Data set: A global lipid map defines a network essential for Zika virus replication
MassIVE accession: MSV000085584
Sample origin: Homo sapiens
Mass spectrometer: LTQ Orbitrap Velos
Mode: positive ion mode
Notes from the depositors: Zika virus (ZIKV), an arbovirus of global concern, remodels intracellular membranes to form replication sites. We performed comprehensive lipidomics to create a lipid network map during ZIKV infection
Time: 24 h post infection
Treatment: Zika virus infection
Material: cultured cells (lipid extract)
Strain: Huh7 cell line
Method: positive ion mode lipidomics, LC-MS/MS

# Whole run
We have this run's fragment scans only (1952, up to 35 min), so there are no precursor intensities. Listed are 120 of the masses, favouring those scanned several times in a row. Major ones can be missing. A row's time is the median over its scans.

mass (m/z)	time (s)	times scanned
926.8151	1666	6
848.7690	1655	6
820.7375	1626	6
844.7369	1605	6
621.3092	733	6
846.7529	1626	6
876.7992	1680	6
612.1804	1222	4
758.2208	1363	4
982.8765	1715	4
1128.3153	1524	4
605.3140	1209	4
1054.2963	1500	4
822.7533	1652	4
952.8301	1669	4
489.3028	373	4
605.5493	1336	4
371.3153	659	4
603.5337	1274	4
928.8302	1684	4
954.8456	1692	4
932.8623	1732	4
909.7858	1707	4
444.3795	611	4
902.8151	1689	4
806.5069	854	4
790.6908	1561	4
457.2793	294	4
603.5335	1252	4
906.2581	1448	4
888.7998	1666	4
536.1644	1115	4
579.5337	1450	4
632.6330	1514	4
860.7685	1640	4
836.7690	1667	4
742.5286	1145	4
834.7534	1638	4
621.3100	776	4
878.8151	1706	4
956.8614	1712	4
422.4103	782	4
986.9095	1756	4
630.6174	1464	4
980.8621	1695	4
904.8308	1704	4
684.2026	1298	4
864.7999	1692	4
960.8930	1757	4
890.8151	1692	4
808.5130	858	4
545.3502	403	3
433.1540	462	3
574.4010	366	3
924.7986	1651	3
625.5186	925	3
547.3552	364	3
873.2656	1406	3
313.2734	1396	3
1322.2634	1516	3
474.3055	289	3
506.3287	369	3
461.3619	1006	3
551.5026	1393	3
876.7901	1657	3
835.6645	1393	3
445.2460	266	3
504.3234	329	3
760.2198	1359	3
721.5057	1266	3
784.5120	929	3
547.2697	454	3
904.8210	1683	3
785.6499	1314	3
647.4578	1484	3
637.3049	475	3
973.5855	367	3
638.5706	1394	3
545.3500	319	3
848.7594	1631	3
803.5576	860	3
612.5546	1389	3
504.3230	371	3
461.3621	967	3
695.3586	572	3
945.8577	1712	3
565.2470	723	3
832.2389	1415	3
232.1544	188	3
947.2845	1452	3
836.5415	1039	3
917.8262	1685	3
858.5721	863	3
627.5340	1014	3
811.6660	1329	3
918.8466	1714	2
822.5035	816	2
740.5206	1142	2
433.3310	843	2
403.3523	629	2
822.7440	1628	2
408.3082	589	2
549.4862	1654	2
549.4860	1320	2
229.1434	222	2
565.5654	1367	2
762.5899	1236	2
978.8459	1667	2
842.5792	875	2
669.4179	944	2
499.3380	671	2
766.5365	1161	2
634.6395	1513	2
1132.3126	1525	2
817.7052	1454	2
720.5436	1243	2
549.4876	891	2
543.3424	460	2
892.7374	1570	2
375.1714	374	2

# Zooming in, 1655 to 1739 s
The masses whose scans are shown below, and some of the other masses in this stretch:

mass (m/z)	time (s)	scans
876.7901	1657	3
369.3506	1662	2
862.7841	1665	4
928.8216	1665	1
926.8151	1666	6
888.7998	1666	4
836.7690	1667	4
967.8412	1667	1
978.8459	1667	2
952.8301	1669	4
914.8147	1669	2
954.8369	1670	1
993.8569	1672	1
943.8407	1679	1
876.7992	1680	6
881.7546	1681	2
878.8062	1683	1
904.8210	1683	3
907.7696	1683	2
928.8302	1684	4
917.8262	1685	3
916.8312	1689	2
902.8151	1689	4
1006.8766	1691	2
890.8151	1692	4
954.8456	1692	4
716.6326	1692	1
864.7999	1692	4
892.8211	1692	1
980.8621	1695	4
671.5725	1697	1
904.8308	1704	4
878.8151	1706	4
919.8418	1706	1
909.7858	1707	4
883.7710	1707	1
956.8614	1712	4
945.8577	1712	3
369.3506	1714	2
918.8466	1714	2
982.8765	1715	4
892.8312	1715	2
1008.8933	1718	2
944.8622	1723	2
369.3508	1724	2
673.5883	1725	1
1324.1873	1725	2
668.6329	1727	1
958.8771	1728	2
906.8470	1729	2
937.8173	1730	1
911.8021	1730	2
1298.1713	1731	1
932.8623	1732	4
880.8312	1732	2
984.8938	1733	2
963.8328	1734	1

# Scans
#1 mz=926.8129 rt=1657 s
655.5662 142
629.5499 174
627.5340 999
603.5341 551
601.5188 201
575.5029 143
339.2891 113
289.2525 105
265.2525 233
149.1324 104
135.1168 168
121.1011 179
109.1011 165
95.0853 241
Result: triacylglycerol; TG 56:5; C59H104O6; [M+NH4]+.
Fragment ions: 95.0853 C7H11+; 109.1011 C8H13+; 121.1011 C9H13+; 135.1168 C10H15+; 149.1324 C11H17+; 265.2525 C18H33O+; 289.2525 C20H33O+; 339.2891 C21H39O3+; 575.5029 C37H67O4+; 601.5188 C39H69O4+; 603.5341 C39H71O4+; 627.5340 C41H71O4+; 629.5499 C41H73O4+; 655.5662 C43H75O4+

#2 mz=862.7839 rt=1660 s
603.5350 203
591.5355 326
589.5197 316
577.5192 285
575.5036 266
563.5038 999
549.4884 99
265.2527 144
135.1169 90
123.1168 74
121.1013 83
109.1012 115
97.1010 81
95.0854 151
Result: Level 3: TG 51:2 | C54H100O6 | [M+NH4]+.
Fragment ions: 95.0854 C7H11+; 97.1010 C7H13+; 109.1012 C8H13+; 121.1013 C9H13+; 123.1168 C9H15+; 135.1169 C10H15+; 265.2527 C18H33O+; 549.4884 C35H65O4+; 563.5038 C36H67O4+; 575.5036 C37H67O4+; 577.5192 C37H69O4+; 589.5197 C38H69O4+; 591.5355 C38H71O4+; 603.5350 C39H71O4+

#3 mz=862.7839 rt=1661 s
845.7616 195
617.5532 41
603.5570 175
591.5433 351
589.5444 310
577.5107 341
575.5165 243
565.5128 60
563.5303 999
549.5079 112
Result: Composition C54H104NO6+; not identified further.

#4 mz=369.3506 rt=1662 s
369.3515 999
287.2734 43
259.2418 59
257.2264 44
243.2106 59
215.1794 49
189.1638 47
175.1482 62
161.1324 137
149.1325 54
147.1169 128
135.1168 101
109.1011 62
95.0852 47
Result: Composition C27H45+; not identified further. Confidence 1.00. Class: Steroids and steroid derivatives.
Fragment ions: 95.0852 C7H11+; 109.1011 C8H13+; 135.1168 C10H15+; 147.1169 C11H15+; 149.1325 C11H17+; 161.1324 C12H17+; 175.1482 C13H19+ (C14H26 lost); 189.1638 C14H21+ (C13H24 lost); 215.1794 C16H23+ (C11H22 lost); 243.2106 C18H27+ (C9H18 lost); 257.2264 C19H29+ (C8H16 lost); 259.2418 C19H31+ (C8H14 lost); 287.2734 C21H35+ (C6H10 lost); 369.3515 precursor

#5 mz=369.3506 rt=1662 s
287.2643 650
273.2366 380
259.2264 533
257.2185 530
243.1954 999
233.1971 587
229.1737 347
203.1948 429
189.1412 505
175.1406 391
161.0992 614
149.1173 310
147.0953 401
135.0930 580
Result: Composition C27H45+; not identified further. A better scan would help confirm this. Some main peaks are unassigned, so the spectrum may be mixed.

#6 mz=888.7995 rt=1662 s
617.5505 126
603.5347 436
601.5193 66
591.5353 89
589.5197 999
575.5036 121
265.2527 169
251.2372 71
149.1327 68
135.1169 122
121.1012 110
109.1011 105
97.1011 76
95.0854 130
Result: Lipid: TG 53:3 (C56H102O6, [M+NH4]+). Only the total of carbons and double bonds is known.
Fragment ions: 95.0854 C7H11+; 97.1011 C7H13+; 109.1011 C8H13+; 121.1012 C9H13+; 135.1169 C10H15+; 149.1327 C11H17+; 251.2372 C17H31O+; 265.2527 C18H33O+; 575.5036 C37H67O4+; 589.5197 C38H69O4+; 591.5353 C38H71O4+; 601.5193 C39H69O4+; 603.5347 C39H71O4+; 617.5505 C40H73O4+

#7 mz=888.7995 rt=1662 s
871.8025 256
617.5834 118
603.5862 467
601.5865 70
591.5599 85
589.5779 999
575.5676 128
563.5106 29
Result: Ion formula probably C56H106NO6+. Confidence 0.68.
Fragment ions: 871.8025 C56H105NO5+•

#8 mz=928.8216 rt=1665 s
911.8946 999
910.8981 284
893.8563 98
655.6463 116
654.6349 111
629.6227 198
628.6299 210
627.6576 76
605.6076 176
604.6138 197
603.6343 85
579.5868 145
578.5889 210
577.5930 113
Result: Ion formula probably C59H108NO6+. The selected precursor is its M+2 isotope peak.

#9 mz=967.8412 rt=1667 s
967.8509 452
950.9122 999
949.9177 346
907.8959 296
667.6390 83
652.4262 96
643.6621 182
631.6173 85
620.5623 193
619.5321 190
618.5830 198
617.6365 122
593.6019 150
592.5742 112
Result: Ion formula probably C61H111N2O6+. Another ion of the same compound would help confirm this.

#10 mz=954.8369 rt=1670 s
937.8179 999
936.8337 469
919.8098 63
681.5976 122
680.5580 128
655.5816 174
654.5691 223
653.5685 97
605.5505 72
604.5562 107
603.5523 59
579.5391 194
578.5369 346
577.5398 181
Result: Ion formula probably C61H110NO6+. The selected precursor is its M+2 isotope peak.

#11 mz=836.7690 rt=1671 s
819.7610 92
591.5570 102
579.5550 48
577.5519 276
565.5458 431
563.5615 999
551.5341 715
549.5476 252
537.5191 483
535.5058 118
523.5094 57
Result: Composition C52H102NO6+; not identified further. A better scan would help confirm this.

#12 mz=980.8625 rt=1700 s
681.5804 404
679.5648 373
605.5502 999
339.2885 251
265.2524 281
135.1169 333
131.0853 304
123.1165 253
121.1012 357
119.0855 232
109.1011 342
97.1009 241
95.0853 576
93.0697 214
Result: triacylglycerol; TG 60:6; C63H110O6; [M+NH4]+.
Fragment ions: 93.0697 C7H9+; 95.0853 C7H11+; 97.1009 C7H13+; 109.1011 C8H13+; 119.0855 C9H11+; 121.1012 C9H13+; 123.1165 C9H15+; 131.0853 C10H11+; 135.1169 C10H15+; 265.2524 C18H33O+; 339.2885 C21H39O3+; 605.5502 C39H73O4+; 679.5648 C45H75O4+; 681.5804 C45H77O4+

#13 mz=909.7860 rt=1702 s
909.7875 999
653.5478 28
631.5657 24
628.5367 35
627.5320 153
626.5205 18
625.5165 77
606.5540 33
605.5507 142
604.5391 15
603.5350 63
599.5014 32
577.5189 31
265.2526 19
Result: Ion C57H106NaO6+, likely [M+Na]+ of C57H106O6; structure open. Confidence 0.96. Class: Glycerolipids.
Fragment ions: 265.2526 C18H33O+; 605.5507 C39H73O4+; 625.5165 C39H70NaO4+; 653.5478 C41H74NaO4+; 909.7875 precursor

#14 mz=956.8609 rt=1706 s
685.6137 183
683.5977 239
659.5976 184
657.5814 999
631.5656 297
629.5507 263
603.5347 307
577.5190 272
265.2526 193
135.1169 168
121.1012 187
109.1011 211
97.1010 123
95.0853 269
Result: Lipid: TG 58:4 (C61H110O6, [M+NH4]+).
Fragment ions: 95.0853 C7H11+; 97.1010 C7H13+; 109.1011 C8H13+; 121.1012 C9H13+; 135.1169 C10H15+; 265.2526 C18H33O+; 577.5190 C37H69O4+; 603.5347 C39H71O4+; 629.5507 C41H73O4+; 631.5656 C41H75O4+; 657.5814 C43H77O4+; 659.5976 C43H79O4+; 683.5977 C45H79O4+; 685.6137 C45H81O4+

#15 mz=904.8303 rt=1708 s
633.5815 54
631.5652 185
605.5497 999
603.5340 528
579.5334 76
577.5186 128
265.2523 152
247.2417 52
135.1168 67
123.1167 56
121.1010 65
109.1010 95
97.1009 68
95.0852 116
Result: Comes out with scan 13, and the two masses fit one molecule, C57H106O6, as [M+Na]+ there and [M+NH4]+ here. Lipid: TG 54:2 (C57H106O6, [M+NH4]+).
Fragment ions: 95.0852 C7H11+; 97.1009 C7H13+; 109.1010 C8H13+; 121.1010 C9H13+; 123.1167 C9H15+; 135.1168 C10H15+; 247.2417 C18H31+; 265.2523 C18H33O+; 577.5186 C37H69O4+; 579.5334 C37H71O4+; 603.5340 C39H71O4+; 605.5497 C39H73O4+; 631.5652 C41H75O4+; 633.5815 C41H77O4+

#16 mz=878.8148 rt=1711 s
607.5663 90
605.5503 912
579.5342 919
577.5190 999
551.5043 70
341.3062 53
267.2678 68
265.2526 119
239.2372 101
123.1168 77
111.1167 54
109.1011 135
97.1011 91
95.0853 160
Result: triacylglycerol; TG 52:1; C55H104O6; [M+NH4]+.
Fragment ions: 95.0853 C7H11+; 97.1011 C7H13+; 109.1011 C8H13+; 111.1167 C8H15+; 123.1168 C9H15+; 239.2372 C16H31O+; 265.2526 C18H33O+; 267.2678 C18H35O+; 341.3062 C21H41O3+; 551.5043 C35H67O4+; 577.5190 C37H69O4+; 579.5342 C37H71O4+; 605.5503 C39H73O4+; 607.5663 C39H75O4+

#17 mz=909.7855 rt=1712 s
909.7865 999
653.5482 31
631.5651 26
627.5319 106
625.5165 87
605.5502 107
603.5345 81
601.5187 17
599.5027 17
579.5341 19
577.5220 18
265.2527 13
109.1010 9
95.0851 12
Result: Elutes with scan 15, and the two masses fit one molecule, C57H106O6, as [M+NH4]+ there and [M+Na]+ here. So this ion is probably C57H106NaO6+.
Fragment ions: 95.0851 C7H11+; 109.1010 C8H13+; 265.2527 C18H33O+; 625.5165 C39H70NaO4+; 653.5482 C41H74NaO4+; 909.7865 precursor

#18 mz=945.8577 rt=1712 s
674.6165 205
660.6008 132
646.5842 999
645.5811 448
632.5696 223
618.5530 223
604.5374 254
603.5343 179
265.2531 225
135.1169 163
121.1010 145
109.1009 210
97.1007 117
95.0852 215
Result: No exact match. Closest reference: TG 55:3 ([M+NH4]+ 916.8328), shifted by +29.0265 (+CH3N). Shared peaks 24, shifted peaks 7. That gives C59H109NO6 ([M+NH4]+). The scaffold is a hypothesis.
Fragment ions: 95.0852 C7H11+; 97.1007 C7H13+; 109.1009 C8H13+; 121.1010 C9H13+; 135.1169 C10H15+; 265.2531 C18H33O+; 603.5343 C39H71O4+; 645.5811 C42H77O4+

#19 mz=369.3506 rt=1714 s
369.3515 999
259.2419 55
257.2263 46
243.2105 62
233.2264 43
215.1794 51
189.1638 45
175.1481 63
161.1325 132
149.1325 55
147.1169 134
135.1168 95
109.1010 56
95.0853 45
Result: Composition C27H45+; not identified further. Confidence 1.00. Class: Steroids and steroid derivatives.
Fragment ions: 95.0853 C7H11+; 109.1010 C8H13+; 135.1168 C10H15+; 147.1169 C11H15+; 149.1325 C11H17+; 161.1325 C12H17+; 175.1481 C13H19+ (C14H26 lost); 189.1638 C14H21+ (C13H24 lost); 215.1794 C16H23+ (C11H22 lost); 233.2264 C17H29+ (C10H16 lost); 243.2105 C18H27+ (C9H18 lost); 257.2263 C19H29+ (C8H16 lost); 259.2419 C19H31+ (C8H14 lost); 369.3515 precursor

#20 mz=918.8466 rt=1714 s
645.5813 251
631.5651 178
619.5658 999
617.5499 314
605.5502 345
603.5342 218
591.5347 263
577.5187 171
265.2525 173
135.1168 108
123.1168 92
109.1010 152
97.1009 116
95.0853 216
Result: Level 3: TG 55:2 | C58H108O6 | [M+NH4]+.
Fragment ions: 95.0853 C7H11+; 97.1009 C7H13+; 109.1010 C8H13+; 123.1168 C9H15+; 135.1168 C10H15+; 265.2525 C18H33O+; 577.5187 C37H69O4+; 591.5347 C38H71O4+; 603.5342 C39H71O4+; 605.5502 C39H73O4+; 617.5499 C40H73O4+; 619.5658 C40H75O4+; 631.5651 C41H75O4+; 645.5813 C42H77O4+

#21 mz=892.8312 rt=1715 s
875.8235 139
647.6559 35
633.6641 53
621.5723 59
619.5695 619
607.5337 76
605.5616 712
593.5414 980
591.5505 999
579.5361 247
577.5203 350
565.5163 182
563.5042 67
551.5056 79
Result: triacylglycerol; TG 53:1; C56H106O6; [M+NH4]+.
Fragment ions: 551.5056 C35H67O4+; 563.5042 C36H67O4+; 577.5203 C37H69O4+; 579.5361 C37H71O4+

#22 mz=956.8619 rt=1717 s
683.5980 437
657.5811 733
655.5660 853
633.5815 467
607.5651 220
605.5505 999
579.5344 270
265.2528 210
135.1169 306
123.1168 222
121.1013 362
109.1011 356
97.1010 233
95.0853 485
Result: triacylglycerol; TG 58:4; C61H110O6; [M+NH4]+. Sum composition; the individual chains are not resolved.
Fragment ions: 95.0853 C7H11+; 97.1010 C7H13+; 109.1011 C8H13+; 121.1013 C9H13+; 123.1168 C9H15+; 135.1169 C10H15+; 265.2528 C18H33O+; 579.5344 C37H71O4+; 605.5505 C39H73O4+; 607.5651 C39H75O4+; 633.5815 C41H77O4+; 655.5660 C43H75O4+; 657.5811 C43H77O4+; 683.5980 C45H79O4+

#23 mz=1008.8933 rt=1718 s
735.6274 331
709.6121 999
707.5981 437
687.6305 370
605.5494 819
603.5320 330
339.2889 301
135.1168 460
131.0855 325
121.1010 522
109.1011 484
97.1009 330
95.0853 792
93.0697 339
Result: Lipid: TG 62:6 (C65H114O6, [M+NH4]+).
Fragment ions: 93.0697 C7H9+; 95.0853 C7H11+; 97.1009 C7H13+; 109.1011 C8H13+; 121.1010 C9H13+; 131.0855 C10H11+; 135.1168 C10H15+; 339.2889 C21H39O3+; 603.5320 C39H71O4+; 605.5494 C39H73O4+; 687.6305 C45H83O4+; 707.5981 C47H79O4+; 709.6121 C47H81O4+; 735.6274 C49H83O4+

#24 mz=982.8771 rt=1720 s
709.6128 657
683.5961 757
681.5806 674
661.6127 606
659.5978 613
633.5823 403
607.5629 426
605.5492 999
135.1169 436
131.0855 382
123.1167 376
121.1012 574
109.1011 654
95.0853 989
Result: Composition C63H116NO6+; not identified further. Confidence 1.00. Class: Glycerolipids.
Fragment ions: 95.0853 C7H11+; 109.1011 C8H13+; 121.1012 C9H13+; 123.1167 C9H15+; 131.0855 C10H11+; 135.1169 C10H15+; 605.5492 C39H73O4+; 633.5823 C41H77O4+; 659.5978 C43H79O4+; 661.6127 C43H81O4+; 681.5806 C45H77O4+; 683.5961 C45H79O4+; 709.6128 C47H81O4+

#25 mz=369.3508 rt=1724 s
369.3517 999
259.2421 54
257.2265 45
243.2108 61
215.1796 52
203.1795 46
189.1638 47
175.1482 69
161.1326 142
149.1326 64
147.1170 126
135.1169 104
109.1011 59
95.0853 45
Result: Composition C27H45+; not identified further. Confidence 1.00. Class: Steroids and steroid derivatives.
Fragment ions: 95.0853 C7H11+; 109.1011 C8H13+; 135.1169 C10H15+; 147.1170 C11H15+; 149.1326 C11H17+; 161.1326 C12H17+; 175.1482 C13H19+ (C14H26 lost); 189.1638 C14H21+ (C13H24 lost); 203.1795 C15H23+ (C12H22 lost); 215.1796 C16H23+ (C11H22 lost); 243.2108 C18H27+ (C9H18 lost); 257.2265 C19H29+ (C8H16 lost); 259.2421 C19H31+ (C8H14 lost); 369.3517 precursor

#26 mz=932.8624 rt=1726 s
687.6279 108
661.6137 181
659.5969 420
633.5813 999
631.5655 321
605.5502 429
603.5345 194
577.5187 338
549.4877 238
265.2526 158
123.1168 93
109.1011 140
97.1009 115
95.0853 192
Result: Level 3: TG 56:2 | C59H110O6 | [M+NH4]+. Sum composition; the individual chains are not resolved.
Fragment ions: 95.0853 C7H11+; 97.1009 C7H13+; 109.1011 C8H13+; 123.1168 C9H15+; 265.2526 C18H33O+; 549.4877 C35H65O4+; 577.5187 C37H69O4+; 603.5345 C39H71O4+; 605.5502 C39H73O4+; 631.5655 C41H75O4+; 633.5813 C41H77O4+; 659.5969 C43H79O4+; 661.6137 C43H81O4+; 687.6279 C45H83O4+

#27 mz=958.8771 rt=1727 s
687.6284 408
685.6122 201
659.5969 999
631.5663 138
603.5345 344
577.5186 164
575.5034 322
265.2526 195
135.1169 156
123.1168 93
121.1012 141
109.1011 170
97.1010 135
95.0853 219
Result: [M+NH4]+ of TG 58:3, C61H112O6 (rule-based lipid annotation).
Fragment ions: 95.0853 C7H11+; 97.1010 C7H13+; 109.1011 C8H13+; 121.1012 C9H13+; 123.1168 C9H15+; 135.1169 C10H15+; 265.2526 C18H33O+; 575.5034 C37H67O4+; 577.5186 C37H69O4+; 603.5345 C39H71O4+; 631.5663 C41H75O4+; 659.5969 C43H79O4+; 685.6122 C45H81O4+; 687.6284 C45H83O4+

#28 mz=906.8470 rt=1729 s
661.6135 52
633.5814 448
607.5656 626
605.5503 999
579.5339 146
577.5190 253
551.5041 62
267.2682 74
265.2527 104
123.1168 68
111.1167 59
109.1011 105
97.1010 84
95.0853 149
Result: triacylglycerol; TG 54:1; C57H108O6; [M+NH4]+.
Fragment ions: 95.0853 C7H11+; 97.1010 C7H13+; 109.1011 C8H13+; 111.1167 C8H15+; 123.1168 C9H15+; 265.2527 C18H33O+; 267.2682 C18H35O+; 551.5041 C35H67O4+; 577.5190 C37H69O4+; 579.5339 C37H71O4+; 605.5503 C39H73O4+; 607.5656 C39H75O4+; 633.5814 C41H77O4+; 661.6135 C43H81O4+

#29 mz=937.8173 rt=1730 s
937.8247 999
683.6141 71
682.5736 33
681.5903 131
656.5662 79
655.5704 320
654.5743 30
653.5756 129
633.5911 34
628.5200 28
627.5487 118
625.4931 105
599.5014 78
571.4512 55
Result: Comes out with scan 26, and together they fit one molecule, C59H110O6, as [M+NH4]+ there and [M+Na]+ here. From this scan alone: Ion formula probably C61H109O6+. Another ion of the same compound would help confirm this.

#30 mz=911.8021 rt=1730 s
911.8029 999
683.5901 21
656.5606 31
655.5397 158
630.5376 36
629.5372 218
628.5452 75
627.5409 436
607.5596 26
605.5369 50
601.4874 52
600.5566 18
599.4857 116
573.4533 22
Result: Elutes with scan 28, and the two masses fit one molecule, C57H108O6, as [M+NH4]+ there and [M+Na]+ here. That would make the ion C57H108NaO6+.

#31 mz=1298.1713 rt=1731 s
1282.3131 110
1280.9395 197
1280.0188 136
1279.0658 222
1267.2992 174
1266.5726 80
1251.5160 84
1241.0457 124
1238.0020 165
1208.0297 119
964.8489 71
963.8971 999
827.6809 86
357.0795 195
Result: Composition C90H153O4+; not identified further. Another ion of the same compound would help confirm this.

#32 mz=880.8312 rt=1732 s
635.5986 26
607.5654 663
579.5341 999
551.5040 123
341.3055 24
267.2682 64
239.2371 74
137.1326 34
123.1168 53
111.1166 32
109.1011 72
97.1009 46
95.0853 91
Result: Level 3: TG 52:0 | C55H106O6 | [M+NH4]+.
Fragment ions: 95.0853 C7H11+; 97.1009 C7H13+; 109.1011 C8H13+; 123.1168 C9H15+; 239.2371 C16H31O+; 267.2682 C18H35O+; 551.5040 C35H67O4+; 579.5341 C37H71O4+; 607.5654 C39H75O4+

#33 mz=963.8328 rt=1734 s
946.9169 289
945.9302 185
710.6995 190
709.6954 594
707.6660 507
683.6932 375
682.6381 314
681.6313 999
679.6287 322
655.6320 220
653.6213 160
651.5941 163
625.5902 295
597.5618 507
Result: Composition C61H112NaO6+; not identified further. Another ion of the same compound would help confirm this.

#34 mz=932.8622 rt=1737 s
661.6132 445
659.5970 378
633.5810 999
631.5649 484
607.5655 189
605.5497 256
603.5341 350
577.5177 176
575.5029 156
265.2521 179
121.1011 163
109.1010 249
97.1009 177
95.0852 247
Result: triacylglycerol; TG 56:2; C59H110O6; [M+NH4]+.
Fragment ions: 95.0852 C7H11+; 97.1009 C7H13+; 109.1010 C8H13+; 121.1011 C9H13+; 265.2521 C18H33O+; 575.5029 C37H67O4+; 577.5177 C37H69O4+; 603.5341 C39H71O4+; 605.5497 C39H73O4+; 607.5655 C39H75O4+; 631.5649 C41H75O4+; 633.5810 C41H77O4+; 659.5970 C43H79O4+; 661.6132 C43H81O4+

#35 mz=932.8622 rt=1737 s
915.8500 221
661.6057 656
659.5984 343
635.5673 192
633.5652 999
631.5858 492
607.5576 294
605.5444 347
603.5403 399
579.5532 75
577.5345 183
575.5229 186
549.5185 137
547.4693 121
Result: Composition C59H114NO6+; not identified further.

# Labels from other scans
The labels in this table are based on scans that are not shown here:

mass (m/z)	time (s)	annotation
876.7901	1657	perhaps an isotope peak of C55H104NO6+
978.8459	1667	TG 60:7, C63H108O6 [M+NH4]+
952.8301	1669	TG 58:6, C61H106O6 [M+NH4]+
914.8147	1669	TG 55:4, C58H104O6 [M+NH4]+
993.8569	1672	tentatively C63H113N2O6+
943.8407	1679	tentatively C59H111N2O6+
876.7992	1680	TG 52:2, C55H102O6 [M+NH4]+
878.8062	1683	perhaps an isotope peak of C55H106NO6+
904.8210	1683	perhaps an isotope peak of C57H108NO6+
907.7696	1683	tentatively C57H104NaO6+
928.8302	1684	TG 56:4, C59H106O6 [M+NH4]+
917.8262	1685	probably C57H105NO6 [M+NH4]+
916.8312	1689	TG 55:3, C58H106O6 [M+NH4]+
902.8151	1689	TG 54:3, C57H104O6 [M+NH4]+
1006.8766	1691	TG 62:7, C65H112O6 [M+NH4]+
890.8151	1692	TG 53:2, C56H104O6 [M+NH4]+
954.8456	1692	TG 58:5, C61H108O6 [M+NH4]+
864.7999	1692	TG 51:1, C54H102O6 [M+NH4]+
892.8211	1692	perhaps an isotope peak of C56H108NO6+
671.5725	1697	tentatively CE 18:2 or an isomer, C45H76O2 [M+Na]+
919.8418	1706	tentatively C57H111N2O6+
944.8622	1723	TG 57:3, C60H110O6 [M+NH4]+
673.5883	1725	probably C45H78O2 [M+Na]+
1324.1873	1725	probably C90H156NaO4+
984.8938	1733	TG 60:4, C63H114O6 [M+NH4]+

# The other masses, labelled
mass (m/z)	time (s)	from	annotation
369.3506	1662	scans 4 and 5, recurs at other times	C27H45+ (perhaps background, or a peak's tail)
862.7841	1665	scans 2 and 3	TG 51:2, C54H100O6 [M+NH4]+
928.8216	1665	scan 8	perhaps an isotope peak of C59H108NO6+
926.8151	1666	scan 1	TG 56:5, C59H104O6 [M+NH4]+
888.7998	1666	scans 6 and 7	TG 53:3, C56H102O6 [M+NH4]+
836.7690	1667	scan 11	probably C52H102NO6+
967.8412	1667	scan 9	tentatively C61H111N2O6+
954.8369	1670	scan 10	perhaps an isotope peak of C61H110NO6+
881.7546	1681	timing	probably [M+Na]+ of the molecule that gives 876.7992 (TG 52:2)
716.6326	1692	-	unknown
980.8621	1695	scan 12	TG 60:6, C63H110O6 [M+NH4]+
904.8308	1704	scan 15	TG 54:2, C57H106O6 [M+NH4]+
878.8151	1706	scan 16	TG 52:1, C55H104O6 [M+NH4]+
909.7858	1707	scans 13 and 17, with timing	probably [M+Na]+ of the molecule that gives 904.8308 (TG 54:2)
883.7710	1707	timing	probably [M+Na]+ of the molecule that gives 878.8151 (TG 52:1)
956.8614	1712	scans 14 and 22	TG 58:4, C61H110O6 [M+NH4]+
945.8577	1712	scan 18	probably C59H109NO6 [M+NH4]+
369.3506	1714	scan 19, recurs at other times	C27H45+ (perhaps background, or a peak's tail)
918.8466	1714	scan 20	TG 55:2, C58H108O6 [M+NH4]+
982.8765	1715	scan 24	C63H116NO6+
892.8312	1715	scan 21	TG 53:1, C56H106O6 [M+NH4]+
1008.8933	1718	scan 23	TG 62:6, C65H114O6 [M+NH4]+
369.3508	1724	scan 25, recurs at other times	C27H45+ (perhaps background, or a peak's tail)
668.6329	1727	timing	probably [M+NH4]+ of the molecule that gives 673.5883 (C45H78O2)
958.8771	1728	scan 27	TG 58:3, C61H112O6 [M+NH4]+
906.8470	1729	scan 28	TG 54:1, C57H108O6 [M+NH4]+
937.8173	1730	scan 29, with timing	tentatively C61H109O6+, though it may just be [M+Na]+ of the molecule that gives 932.8623 (TG 56:2)
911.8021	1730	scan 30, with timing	probably [M+Na]+ of the molecule that gives 906.8470 (TG 54:1)
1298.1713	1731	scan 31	probably C90H153O4+
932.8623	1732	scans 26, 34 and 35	TG 56:2, C59H110O6 [M+NH4]+
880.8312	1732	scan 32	TG 52:0, C55H106O6 [M+NH4]+
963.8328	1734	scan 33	probably C61H112NaO6+

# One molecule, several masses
- At 1680 s, 2 masses probably come from one molecule, TG 52:2 (C55H102O6): 876.7992 [M+NH4]+ and 881.7546 [M+Na]+.
- At 1704 s, 2 masses probably come from one molecule, TG 54:2 (C57H106O6): 904.8308 [M+NH4]+ and 909.7858 [M+Na]+.
- At 1706 s, 2 masses probably come from one molecule, TG 52:1 (C55H104O6): 878.8151 [M+NH4]+ and 883.7710 [M+Na]+.
- At 1725 s, 2 masses probably come from one molecule, C45H78O2: 673.5883 [M+Na]+ and 668.6329 [M+NH4]+.
- At 1729 s, 2 masses probably come from one molecule, TG 54:1 (C57H108O6): 906.8470 [M+NH4]+ and 911.8021 [M+Na]+.